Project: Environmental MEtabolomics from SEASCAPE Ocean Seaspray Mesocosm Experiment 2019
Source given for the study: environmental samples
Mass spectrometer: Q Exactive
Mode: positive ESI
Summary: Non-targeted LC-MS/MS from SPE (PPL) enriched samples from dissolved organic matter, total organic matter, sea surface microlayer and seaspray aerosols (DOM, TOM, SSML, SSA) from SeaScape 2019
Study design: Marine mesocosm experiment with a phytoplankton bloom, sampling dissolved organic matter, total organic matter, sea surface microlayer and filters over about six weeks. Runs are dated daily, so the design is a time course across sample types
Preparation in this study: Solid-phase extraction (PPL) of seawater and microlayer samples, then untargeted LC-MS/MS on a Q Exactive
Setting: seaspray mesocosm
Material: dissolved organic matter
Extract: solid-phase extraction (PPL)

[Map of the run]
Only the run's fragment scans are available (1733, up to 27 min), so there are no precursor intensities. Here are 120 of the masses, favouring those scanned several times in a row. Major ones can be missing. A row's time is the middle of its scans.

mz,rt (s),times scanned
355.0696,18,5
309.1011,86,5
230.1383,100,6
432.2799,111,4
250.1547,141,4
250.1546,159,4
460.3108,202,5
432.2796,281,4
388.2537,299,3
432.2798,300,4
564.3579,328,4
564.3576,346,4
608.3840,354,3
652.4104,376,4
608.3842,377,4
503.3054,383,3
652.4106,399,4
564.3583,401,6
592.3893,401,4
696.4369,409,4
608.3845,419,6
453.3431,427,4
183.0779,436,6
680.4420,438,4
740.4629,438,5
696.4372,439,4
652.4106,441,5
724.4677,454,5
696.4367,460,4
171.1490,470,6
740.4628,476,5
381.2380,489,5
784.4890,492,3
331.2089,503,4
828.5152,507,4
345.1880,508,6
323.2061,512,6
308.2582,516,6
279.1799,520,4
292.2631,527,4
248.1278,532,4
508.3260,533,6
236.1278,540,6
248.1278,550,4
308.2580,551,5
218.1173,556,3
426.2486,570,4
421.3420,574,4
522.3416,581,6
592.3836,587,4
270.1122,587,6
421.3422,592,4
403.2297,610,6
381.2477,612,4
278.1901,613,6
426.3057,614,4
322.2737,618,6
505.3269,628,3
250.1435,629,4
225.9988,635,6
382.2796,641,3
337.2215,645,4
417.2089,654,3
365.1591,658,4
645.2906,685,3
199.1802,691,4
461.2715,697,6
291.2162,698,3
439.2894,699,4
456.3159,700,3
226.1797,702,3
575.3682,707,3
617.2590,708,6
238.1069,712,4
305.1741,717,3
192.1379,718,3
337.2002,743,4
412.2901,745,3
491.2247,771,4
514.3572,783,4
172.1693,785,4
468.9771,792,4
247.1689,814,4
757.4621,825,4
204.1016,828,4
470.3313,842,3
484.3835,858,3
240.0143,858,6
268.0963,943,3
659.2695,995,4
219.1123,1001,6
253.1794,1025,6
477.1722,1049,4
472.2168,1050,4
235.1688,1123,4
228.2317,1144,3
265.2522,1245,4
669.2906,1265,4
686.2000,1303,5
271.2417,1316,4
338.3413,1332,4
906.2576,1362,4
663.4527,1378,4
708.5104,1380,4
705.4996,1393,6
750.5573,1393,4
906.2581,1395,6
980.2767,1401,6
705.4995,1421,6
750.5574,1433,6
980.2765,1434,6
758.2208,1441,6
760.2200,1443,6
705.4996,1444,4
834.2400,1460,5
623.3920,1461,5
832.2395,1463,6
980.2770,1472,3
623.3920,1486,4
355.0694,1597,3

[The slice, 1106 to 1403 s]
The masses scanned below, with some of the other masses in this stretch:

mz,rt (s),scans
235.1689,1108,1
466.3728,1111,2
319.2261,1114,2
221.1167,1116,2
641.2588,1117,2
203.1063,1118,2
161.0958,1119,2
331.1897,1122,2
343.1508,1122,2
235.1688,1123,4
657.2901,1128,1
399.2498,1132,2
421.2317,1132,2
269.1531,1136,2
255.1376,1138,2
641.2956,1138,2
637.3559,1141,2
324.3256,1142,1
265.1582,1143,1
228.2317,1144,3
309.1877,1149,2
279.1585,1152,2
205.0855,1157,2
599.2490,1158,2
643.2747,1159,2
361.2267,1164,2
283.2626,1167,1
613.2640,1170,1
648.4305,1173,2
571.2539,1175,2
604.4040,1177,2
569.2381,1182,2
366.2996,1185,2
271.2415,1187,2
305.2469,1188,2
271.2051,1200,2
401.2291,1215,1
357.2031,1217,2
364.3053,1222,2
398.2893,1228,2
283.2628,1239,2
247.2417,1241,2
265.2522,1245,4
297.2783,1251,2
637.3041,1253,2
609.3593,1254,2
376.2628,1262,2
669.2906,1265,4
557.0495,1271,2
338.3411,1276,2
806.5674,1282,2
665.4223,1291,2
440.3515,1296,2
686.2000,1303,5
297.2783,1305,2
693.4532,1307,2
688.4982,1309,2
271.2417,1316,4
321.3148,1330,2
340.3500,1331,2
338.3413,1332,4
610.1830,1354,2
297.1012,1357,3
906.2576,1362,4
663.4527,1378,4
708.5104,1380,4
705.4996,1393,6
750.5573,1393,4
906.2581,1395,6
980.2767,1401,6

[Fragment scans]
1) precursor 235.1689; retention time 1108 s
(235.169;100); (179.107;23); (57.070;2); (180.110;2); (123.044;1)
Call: C15H22O2, seen as [M+H]+; assigned to 3,5-Ditert-butyl-4-hydroxybenzaldehyde, CC(C)(C)c1cc(C=O)cc(C(C)(C)C)c1O. Confidence 0.91.
Assigned peaks:
57.070 = C4H9+ (piece *C(C)(C)C)
179.107 = C11H15O2+ (piece *c1cc(C=O)cc(C(C)(C)C)c1O)
235.169 = precursor
Chance of each structure for C15H22O2 [M+H]+:
91% 3,5-Ditert-butyl-4-hydroxybenzaldehyde, CC(C)(C)c1cc(C=O)cc(C(C)(C)C)c1O
5% 3,5-Di-tert-butylsalicylaldehyde, CC(C)(C)c1cc(C=O)c(O)c(C(C)(C)C)c1
4% not listed

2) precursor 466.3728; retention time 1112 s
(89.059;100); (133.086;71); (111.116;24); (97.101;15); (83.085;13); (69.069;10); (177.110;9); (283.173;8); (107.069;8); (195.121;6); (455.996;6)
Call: C24H52NO7+; most likely C24H48O7 as [M+NH4]+. No structure assigned. Confidence 0.98.
Assigned peaks:
69.069 = C5H9+
83.085 = C6H11+
97.101 = C7H13+
107.069 = C4H11O3+
111.116 = C8H15+
Chance of each structure for C24H48O7 [M+NH4]+:
8% CCCCCCCCCCC=COCCOCCOCCOCCOCCOCCO (in silico)
5% OCCOCCOCCOCCOCCOCCOC1CCCCCCCCCCC1 (in silico)
87% not listed

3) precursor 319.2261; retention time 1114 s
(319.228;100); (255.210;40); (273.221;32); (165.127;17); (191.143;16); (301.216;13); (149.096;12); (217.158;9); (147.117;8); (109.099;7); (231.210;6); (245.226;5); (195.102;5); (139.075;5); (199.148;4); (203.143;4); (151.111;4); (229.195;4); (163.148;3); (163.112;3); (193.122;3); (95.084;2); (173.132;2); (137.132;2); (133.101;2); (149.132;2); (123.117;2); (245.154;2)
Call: C20H31O3+; most likely C20H30O3 as [M+H]+. No structure assigned. Confidence 0.95. Class: Prenol lipids.
Assigned peaks:
123.117 = C9H15+
133.101 = C10H13+
137.132 = C10H17+
139.075 = C8H11O2+
147.117 = C11H15+
149.096 = C10H13O+
149.132 = C11H17+
151.111 = C10H15O+
163.112 = C11H15O+
163.148 = C12H19+
165.127 = C11H17O+
173.132 = C13H17+
191.143 = C13H19O+
193.122 = C12H17O2+
195.102 = C11H15O3+
199.148 = C15H19+
203.143 = C14H19O+
217.158 = C15H21O+
229.195 = C17H25+
231.210 = C17H27+
245.154 = C16H21O2+
245.226 = C18H29+
255.210 = C19H27+
273.221 = C19H29O+
301.216 = C20H29O2+
319.228 = precursor

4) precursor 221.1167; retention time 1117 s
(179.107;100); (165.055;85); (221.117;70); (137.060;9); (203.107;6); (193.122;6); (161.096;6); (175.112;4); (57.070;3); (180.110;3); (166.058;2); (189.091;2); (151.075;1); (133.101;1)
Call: Composition C13H17O3+; not identified further. Confidence 1.00.
Assigned peaks:
137.060 = C8H9O2+
161.096 = C11H13O+
165.055 = C9H9O3+
179.107 = C11H15O2+
193.122 = C12H17O2+
203.107 = C13H15O2+
221.117 = precursor

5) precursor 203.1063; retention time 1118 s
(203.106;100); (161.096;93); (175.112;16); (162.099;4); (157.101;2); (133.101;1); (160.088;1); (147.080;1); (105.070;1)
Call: Composition C13H15O2+; not identified further. Confidence 1.00.
Assigned peaks:
161.096 = C11H13O+
175.112 = C12H15O+
203.106 = precursor

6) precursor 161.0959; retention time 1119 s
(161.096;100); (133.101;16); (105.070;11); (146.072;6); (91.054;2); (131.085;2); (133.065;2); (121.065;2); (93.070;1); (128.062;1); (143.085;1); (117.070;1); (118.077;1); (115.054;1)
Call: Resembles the [M+H]+ spectrum of 4-Phenyl-3-buten-2-one (CC(=O)C=Cc1ccccc1, m/z 147.0804); the precursor differs by +CH2. That gives C11H12O ([M+H]+). Suggests one more CH2 (methylated form or homolog). The link is tentative.
Assigned peaks:
91.054 = C7H7+
93.070 = C7H9+
105.070 = C8H9+
115.054 = C9H7+
117.070 = C9H9+
121.065 = C8H9O+
131.085 = C10H11+
133.101 = C10H13+
143.085 = C11H11+
146.072 = C10H10O+•
161.096 = precursor

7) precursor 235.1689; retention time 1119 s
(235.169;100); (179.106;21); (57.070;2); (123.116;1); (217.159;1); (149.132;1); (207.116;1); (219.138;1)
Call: Composition C15H23O2+; not identified further. Confidence 1.00.
Assigned peaks:
57.070 = C4H9+
123.116 = C9H15+
179.106 = C11H15O2+
235.169 = precursor

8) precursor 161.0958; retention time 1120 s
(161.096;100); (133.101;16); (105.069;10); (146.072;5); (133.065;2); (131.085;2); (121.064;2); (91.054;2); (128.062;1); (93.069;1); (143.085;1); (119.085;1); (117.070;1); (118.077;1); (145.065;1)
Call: Composition C11H13O+; not identified further. Confidence 1.00.
Assigned peaks:
91.054 = C7H7+
93.069 = C7H9+
105.069 = C8H9+
117.070 = C9H9+
119.085 = C9H11+
121.064 = C8H9O+
131.085 = C10H11+
133.065 = C9H9O+
133.101 = C10H13+
143.085 = C11H11+
146.072 = C10H10O+•
161.096 = precursor

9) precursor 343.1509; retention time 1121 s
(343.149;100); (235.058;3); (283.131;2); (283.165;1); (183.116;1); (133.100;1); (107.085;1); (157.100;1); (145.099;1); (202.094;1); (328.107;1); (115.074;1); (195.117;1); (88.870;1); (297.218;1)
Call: Composition C18H24NaO5+; not identified further. Confidence 0.90.
Assigned peaks:
107.085 = C8H11+
115.074 = C6H11O2+
133.100 = C10H13+
157.100 = C12H13+
183.116 = C14H15+
195.117 = C15H15+
235.058 = C10H12NaO5+
283.131 = C18H19O3+
343.149 = precursor
Chance of each structure for C18H24O5 [M+Na]+:
8% C=CC(=C)C(CCC(C)Cc1cc(C(=O)OC)co1)OC(C)=O
7% CC(=O)OC1C2C(CC(C)C3CCC(=O)C31C)OC(=O)C21CC1
85% not listed

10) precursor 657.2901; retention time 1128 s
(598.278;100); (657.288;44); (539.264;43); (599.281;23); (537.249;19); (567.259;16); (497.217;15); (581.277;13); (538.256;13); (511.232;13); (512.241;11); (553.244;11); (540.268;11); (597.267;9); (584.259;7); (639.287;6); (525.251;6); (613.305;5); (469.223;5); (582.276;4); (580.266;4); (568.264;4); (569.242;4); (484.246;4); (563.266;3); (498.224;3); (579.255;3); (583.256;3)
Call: C36H41N4O8+; most likely C36H40N4O8 as [M+H]+. No structure assigned.

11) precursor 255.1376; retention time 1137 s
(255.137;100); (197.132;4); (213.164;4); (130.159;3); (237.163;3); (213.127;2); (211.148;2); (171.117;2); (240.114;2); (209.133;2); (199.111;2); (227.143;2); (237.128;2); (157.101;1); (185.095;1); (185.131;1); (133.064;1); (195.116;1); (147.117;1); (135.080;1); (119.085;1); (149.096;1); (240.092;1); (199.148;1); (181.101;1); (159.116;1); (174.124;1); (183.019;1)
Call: Composition C17H19O2+; not identified further. Confidence 0.94.
Assigned peaks:
119.085 = C9H11+
133.064 = C9H9O+
135.080 = C9H11O+
147.117 = C11H15+
149.096 = C10H13O+
157.101 = C12H13+
159.116 = C12H15+
171.117 = C13H15+
181.101 = C14H13+
185.095 = C13H13O+
185.131 = C14H17+
195.116 = C15H15+
197.132 = C15H17+
199.111 = C14H15O+
199.148 = C15H19+
209.133 = C16H17+
211.148 = C16H19+
213.127 = C15H17O+
227.143 = C16H19O+
240.114 = C16H16O2+•
255.137 = precursor

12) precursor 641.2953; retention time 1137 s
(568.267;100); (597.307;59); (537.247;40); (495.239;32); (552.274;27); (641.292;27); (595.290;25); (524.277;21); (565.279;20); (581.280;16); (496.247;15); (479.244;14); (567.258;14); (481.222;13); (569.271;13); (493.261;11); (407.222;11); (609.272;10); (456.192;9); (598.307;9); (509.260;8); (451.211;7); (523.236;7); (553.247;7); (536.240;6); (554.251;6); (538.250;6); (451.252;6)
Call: C36H41N4O7+; most likely C36H40N4O7 as [M+H]+. No structure assigned. Confidence 0.93. Class: Tetrapyrroles and derivatives.
Assigned peaks:
495.239 = C30H31N4O3+
496.247 = C32H34NO4+
524.277 = C34H38NO4+
537.247 = C32H33N4O4+
552.274 = C35H38NO5+
554.251 = C34H36NO6+
565.279 = C34H37N4O4+
567.258 = C33H35N4O5+
568.267 = C35H38NO6+
595.290 = C35H39N4O5+
597.307 = C35H41N4O5+
641.292 = precursor
Chance of each structure for C36H40N4O7 [M+H]+:
4% CCC1c2cc3[nH]c4c(c3C)C(=O)C(O)(C(=O)OC)c4c3nc(cc4[nH]c(cc(n2)C1C)c(C(C)=O)c4C)C(C)C3CCC(=O)OC
3% CCC1=C(C)C2=CC3=NC(=C(C)C3=CO)C=C3NC(=C(CC(=O)OC)C4=NC(=CC1=N2)C(C)=C4C(=O)OC)C(CCC(=O)OC)C3C
3% CCC1=C(C)C2=NC1=CC1=NC(=C(CC(=O)OC)C3=NC(=CC4=NC(=C2)C(C(C)O)=C4C)C(C)C3CCC(=O)OC)C(C(=O)O)=C1C (in silico)
90% not listed

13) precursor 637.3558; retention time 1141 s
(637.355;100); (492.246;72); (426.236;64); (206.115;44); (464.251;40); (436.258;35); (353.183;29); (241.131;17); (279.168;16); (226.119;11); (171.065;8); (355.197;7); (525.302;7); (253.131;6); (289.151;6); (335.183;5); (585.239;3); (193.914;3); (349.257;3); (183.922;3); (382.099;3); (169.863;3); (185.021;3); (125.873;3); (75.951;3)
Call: C33H50N4NaO7+; most likely C33H50N4O7 as [M+Na]+. No structure assigned. Confidence 0.92.
Assigned peaks:
206.115 = C10H17NNaO2+
241.131 = C13H18N2NaO+
253.131 = C14H18N2NaO+
353.183 = C19H26N2NaO3+
426.236 = C22H33N3NaO4+
436.258 = C26H34N3O3+
464.251 = C25H35N3NaO4+
492.246 = C26H35N3NaO5+
525.302 = C27H42N4NaO5+
637.355 = precursor

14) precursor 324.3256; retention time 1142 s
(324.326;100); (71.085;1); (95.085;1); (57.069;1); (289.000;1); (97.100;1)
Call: Composition C21H42NO+; not identified further. Confidence 0.98.
Assigned peaks:
57.069 = C4H9+
71.085 = C5H11+
95.085 = C7H11+
97.100 = C7H13+
324.326 = precursor

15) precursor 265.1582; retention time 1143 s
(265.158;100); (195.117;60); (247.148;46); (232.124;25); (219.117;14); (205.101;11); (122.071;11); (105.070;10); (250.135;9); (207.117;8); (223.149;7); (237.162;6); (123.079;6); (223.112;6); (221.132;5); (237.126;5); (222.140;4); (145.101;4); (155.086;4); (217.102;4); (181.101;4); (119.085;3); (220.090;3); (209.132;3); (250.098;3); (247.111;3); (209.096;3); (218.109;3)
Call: Composition C19H21O+; not identified further. Confidence 0.97.
Assigned peaks:
105.070 = C8H9+
119.085 = C9H11+
122.071 = C8H10O+•
145.101 = C11H13+
155.086 = C12H11+
181.101 = C14H13+
195.117 = C15H15+
205.101 = C16H13+
207.117 = C16H15+
209.096 = C15H13O+
209.132 = C16H17+
219.117 = C17H15+
221.132 = C17H17+
223.149 = C17H19+
232.124 = C18H16+•
237.126 = C17H17O+
237.162 = C18H21+
247.148 = C19H19+
250.135 = C18H18O+•
265.158 = precursor

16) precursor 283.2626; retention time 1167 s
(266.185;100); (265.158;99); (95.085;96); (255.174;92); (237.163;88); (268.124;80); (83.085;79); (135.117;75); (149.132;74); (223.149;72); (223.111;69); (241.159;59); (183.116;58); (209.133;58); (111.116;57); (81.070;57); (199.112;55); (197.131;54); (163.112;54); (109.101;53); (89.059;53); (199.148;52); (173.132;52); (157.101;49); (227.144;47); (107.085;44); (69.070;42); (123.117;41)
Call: Tentative composition C18H35O2+.

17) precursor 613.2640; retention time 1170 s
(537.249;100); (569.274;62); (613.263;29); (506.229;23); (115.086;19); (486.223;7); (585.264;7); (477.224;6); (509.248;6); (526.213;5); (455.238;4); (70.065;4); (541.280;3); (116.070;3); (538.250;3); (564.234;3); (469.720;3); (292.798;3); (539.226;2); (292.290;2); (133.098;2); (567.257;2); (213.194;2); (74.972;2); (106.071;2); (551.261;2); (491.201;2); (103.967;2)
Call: Tentative composition C34H37N4O7+. Confidence 0.51.
Assigned peaks:
115.086 = C5H11N2O+
486.223 = C25H32N3O7+
537.249 = C32H33N4O4+
569.274 = C33H37N4O5+
613.263 = precursor

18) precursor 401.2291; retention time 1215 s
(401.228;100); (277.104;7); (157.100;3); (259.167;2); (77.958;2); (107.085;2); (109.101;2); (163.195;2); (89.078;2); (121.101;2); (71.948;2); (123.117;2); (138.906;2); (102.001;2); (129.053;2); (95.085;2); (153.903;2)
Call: Tentative composition C22H34NaO5+. Confidence 0.73.
Assigned peaks:
95.085 = C7H11+
107.085 = C8H11+
109.101 = C8H13+
121.101 = C9H13+
123.117 = C9H15+
129.053 = C4H10NaO3+
157.100 = C12H13+
277.104 = C13H18NaO5+
401.228 = precursor

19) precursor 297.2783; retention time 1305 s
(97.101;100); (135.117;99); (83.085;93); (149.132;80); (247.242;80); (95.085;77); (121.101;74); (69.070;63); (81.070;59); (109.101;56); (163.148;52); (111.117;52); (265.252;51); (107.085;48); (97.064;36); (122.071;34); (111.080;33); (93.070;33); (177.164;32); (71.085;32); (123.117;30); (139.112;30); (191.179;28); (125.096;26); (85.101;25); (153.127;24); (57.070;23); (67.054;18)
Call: Tentatively the lipid FA 18:1 methyl ester (C19H36O2, [M+H]+). Confidence 0.64.
Assigned peaks:
57.070 = C4H9+
67.054 = C5H7+
69.070 = C5H9+
71.085 = C5H11+
81.070 = C6H9+
83.085 = C6H11+
85.101 = C6H13+
93.070 = C7H9+
95.085 = C7H11+
97.064 = C6H9O+
97.101 = C7H13+
107.085 = C8H11+
109.101 = C8H13+
111.080 = C7H11O+
111.117 = C8H15+
121.101 = C9H13+
123.117 = C9H15+
125.096 = C8H13O+
135.117 = C10H15+
139.112 = C9H15O+
149.132 = C11H17+
153.127 = C10H17O+
163.148 = C12H19+
247.242 = C18H31+
265.252 = C18H33O+

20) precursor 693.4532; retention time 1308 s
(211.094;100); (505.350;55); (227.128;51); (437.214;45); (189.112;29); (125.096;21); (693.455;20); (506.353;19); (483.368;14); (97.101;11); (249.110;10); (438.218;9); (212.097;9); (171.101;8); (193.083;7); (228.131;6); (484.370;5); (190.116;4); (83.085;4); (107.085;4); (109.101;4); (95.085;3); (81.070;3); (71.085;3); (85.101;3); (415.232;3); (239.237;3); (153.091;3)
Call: Tentative composition C37H66NaO10+.
Assigned peaks:
97.101 = C7H13+
125.096 = C8H13O+
171.101 = C9H15O3+
189.112 = C9H17O4+
193.083 = C9H14NaO3+
211.094 = C9H16NaO4+
227.128 = C12H19O4+
249.110 = C12H18NaO4+
437.214 = C21H34NaO8+
693.455 = precursor

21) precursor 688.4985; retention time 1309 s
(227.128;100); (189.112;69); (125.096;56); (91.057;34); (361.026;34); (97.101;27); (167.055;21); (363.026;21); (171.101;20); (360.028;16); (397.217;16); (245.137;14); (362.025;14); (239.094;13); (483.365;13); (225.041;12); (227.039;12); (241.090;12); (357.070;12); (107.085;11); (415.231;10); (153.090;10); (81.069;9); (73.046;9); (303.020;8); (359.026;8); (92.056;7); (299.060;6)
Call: Tentative composition C37H70NO10+.
Assigned peaks:
81.069 = C6H9+
97.101 = C7H13+
107.085 = C8H11+
125.096 = C8H13O+
167.055 = C5H11O6+
171.101 = C9H15O3+
189.112 = C9H17O4+
225.041 = C13H7NO3+•
227.039 = C6H11O9+
227.128 = C12H19O4+
239.094 = C15H13NO2+•
241.090 = C8H17O8+
245.137 = C12H21O5+
415.231 = C21H35O8+

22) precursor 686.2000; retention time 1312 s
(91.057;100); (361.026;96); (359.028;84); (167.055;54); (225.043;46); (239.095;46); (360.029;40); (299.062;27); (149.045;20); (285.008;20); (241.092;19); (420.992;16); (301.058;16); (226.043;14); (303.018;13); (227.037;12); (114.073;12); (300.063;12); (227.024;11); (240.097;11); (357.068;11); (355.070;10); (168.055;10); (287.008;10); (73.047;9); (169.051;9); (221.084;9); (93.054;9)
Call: Low-mass fragments fit 168.055 C10H6N3+, 93.054 C3H9O3+.

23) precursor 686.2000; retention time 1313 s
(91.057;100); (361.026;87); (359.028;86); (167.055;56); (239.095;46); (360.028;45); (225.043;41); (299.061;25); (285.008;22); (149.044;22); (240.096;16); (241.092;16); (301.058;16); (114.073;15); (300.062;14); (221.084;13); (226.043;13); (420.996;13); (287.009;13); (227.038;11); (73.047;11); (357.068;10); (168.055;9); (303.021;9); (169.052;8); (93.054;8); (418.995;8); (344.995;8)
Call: Low-mass fragments fit 168.055 C10H6N3+, 149.044 C5H9O5+, 93.054 C3H9O3+.

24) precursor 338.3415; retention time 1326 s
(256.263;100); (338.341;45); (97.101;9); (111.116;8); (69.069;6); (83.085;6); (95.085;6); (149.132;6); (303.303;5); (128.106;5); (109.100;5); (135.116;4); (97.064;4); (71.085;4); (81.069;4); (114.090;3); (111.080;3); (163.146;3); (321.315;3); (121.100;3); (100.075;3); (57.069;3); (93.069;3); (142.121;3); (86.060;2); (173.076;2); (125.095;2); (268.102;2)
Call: Composition C22H44NO+; not identified further. Confidence 1.00.
Assigned peaks:
69.069 = C5H9+
83.085 = C6H11+
95.085 = C7H11+
97.101 = C7H13+
109.100 = C8H13+
111.116 = C8H15+
128.106 = C7H14NO+
149.132 = C11H17+
256.263 = C16H34NO+
303.303 = C22H39+
338.341 = precursor
Chance of each structure for C22H43NO [M+H]+:
11% N-cyclohexylhexadecanamide, CCCCCCCCCCCCCCCC(=O)NC1CCCCC1
89% not listed

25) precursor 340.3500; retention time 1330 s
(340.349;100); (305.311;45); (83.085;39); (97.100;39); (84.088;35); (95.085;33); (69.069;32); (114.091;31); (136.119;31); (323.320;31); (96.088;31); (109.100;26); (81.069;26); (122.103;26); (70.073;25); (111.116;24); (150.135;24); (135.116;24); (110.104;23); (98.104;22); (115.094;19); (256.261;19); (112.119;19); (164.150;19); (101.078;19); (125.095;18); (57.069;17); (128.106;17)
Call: Low-mass fragments fit 125.095 C8H13O+, 114.091 C6H12NO+, 95.085 C7H11+, 83.085 C6H11+, 69.069 C5H9+, 57.069 C4H9+.

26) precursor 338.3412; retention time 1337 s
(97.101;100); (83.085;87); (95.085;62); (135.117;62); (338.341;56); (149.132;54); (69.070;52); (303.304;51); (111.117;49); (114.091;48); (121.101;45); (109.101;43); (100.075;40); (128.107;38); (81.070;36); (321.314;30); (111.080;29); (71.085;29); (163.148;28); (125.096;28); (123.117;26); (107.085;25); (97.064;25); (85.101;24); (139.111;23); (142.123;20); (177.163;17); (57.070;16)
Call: C22H44NO+; most likely C22H43NO as [M+H]+. No structure assigned. Confidence 0.97. Class: Fatty Acyls.
Assigned peaks:
57.070 = C4H9+
69.070 = C5H9+
71.085 = C5H11+
81.070 = C6H9+
83.085 = C6H11+
85.101 = C6H13+
95.085 = C7H11+
97.064 = C6H9O+
97.101 = C7H13+
100.075 = C5H10NO+
107.085 = C8H11+
109.101 = C8H13+
111.080 = C7H11O+
111.117 = C8H15+
114.091 = C6H12NO+
121.101 = C9H13+
123.117 = C9H15+
125.096 = C8H13O+
128.107 = C7H14NO+
135.117 = C10H15+
139.111 = C9H15O+
142.123 = C8H16NO+
149.132 = C11H17+
163.148 = C12H19+
177.163 = C13H21+
303.304 = C22H39+
321.314 = C22H41O+
338.341 = precursor

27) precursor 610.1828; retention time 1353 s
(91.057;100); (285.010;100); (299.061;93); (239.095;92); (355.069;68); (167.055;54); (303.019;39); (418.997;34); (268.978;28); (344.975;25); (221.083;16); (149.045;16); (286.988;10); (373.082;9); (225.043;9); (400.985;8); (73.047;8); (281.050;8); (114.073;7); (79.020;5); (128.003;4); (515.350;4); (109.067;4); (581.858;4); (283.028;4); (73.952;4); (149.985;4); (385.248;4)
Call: Reads as siloxane background ion. Confidence 0.95.

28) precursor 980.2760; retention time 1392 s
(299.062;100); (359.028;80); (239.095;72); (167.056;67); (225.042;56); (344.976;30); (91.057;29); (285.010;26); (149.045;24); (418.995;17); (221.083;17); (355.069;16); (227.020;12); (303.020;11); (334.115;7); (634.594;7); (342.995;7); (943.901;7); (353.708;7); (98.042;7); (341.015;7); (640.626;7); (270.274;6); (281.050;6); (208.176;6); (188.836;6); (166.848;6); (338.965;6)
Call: Reads as siloxane background ion. Confidence 0.95.

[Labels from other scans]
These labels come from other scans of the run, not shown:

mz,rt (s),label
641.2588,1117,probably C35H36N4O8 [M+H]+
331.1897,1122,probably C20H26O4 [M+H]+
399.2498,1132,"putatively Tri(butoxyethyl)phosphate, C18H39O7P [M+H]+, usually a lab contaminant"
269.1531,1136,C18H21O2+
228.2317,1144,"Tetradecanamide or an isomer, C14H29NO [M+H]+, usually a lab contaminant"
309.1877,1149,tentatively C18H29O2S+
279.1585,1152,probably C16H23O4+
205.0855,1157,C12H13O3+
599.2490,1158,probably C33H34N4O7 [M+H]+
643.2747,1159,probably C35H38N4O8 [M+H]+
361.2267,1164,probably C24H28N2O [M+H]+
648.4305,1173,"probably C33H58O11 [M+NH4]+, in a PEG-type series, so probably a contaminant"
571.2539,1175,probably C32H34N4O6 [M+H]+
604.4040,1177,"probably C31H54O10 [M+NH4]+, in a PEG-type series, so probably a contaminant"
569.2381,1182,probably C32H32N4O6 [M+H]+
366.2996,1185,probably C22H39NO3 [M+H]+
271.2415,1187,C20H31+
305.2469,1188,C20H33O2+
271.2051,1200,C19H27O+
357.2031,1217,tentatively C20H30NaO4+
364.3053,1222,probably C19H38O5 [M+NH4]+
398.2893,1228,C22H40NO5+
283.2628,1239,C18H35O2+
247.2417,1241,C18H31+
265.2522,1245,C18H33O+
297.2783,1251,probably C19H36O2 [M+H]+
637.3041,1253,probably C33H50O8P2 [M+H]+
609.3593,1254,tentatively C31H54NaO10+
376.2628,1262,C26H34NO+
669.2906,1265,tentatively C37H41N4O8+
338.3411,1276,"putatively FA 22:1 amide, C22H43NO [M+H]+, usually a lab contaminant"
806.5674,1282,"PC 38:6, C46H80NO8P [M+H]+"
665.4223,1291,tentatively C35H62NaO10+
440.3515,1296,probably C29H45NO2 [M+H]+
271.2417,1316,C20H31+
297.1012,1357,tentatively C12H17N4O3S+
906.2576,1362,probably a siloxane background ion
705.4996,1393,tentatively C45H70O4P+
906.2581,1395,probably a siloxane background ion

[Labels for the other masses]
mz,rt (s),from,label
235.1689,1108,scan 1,"3,5-Ditert-butyl-4-hydroxybenzaldehyde, C15H22O2 [M+H]+, usually a lab contaminant"
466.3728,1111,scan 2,probably C24H48O7 [M+NH4]+
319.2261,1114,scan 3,probably C20H30O3 [M+H]+
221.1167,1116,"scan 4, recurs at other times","C13H17O3+ (perhaps background, or a peak's tail)"
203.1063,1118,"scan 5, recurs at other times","C13H15O2+ (perhaps background, or a peak's tail)"
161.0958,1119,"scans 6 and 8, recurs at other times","probably C11H12O [M+H]+ (perhaps background, or a peak's tail)"
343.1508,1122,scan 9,C18H24NaO5+
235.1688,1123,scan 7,C15H23O2+
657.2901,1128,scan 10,probably C36H40N4O8 [M+H]+
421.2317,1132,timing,"probably [M+Na]+ of the molecule that gives 399.2498 (putatively Tri(butoxyethyl)phosphate), usually a lab contaminant"
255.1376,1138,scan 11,C17H19O2+
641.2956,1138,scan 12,probably C36H40N4O7 [M+H]+
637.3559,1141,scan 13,probably C33H50N4O7 [M+Na]+
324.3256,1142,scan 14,C21H42NO+
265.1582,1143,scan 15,C19H21O+
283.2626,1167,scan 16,tentatively C18H35O2+
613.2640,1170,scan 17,tentatively C34H37N4O7+
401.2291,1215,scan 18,tentatively C22H34NaO5+
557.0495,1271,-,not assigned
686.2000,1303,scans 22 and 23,not assigned
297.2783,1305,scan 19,"tentatively FA 18:1 methyl ester, C19H36O2 [M+H]+"
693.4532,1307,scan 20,tentatively C37H66NaO10+
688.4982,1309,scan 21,tentatively C37H70NO10+
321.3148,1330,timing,probably [M+H-NH3]+ of the molecule that gives 338.3413 (C22H43NO)
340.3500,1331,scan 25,not assigned
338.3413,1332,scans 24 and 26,probably C22H43NO [M+H]+
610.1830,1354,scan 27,probably a siloxane background ion
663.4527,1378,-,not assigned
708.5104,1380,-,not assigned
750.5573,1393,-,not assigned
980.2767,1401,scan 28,probably a siloxane background ion

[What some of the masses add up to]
- At 1132 s, 2 masses probably come from one molecule, putatively Tri(butoxyethyl)phosphate (C18H39O7P), usually a lab contaminant: 399.2498 [M+H]+ and 421.2317 [M+Na]+.
- At 1332 s, 2 masses probably come from one molecule, C22H43NO: 338.3413 [M+H]+ and 321.3148 [M+H-NH3]+.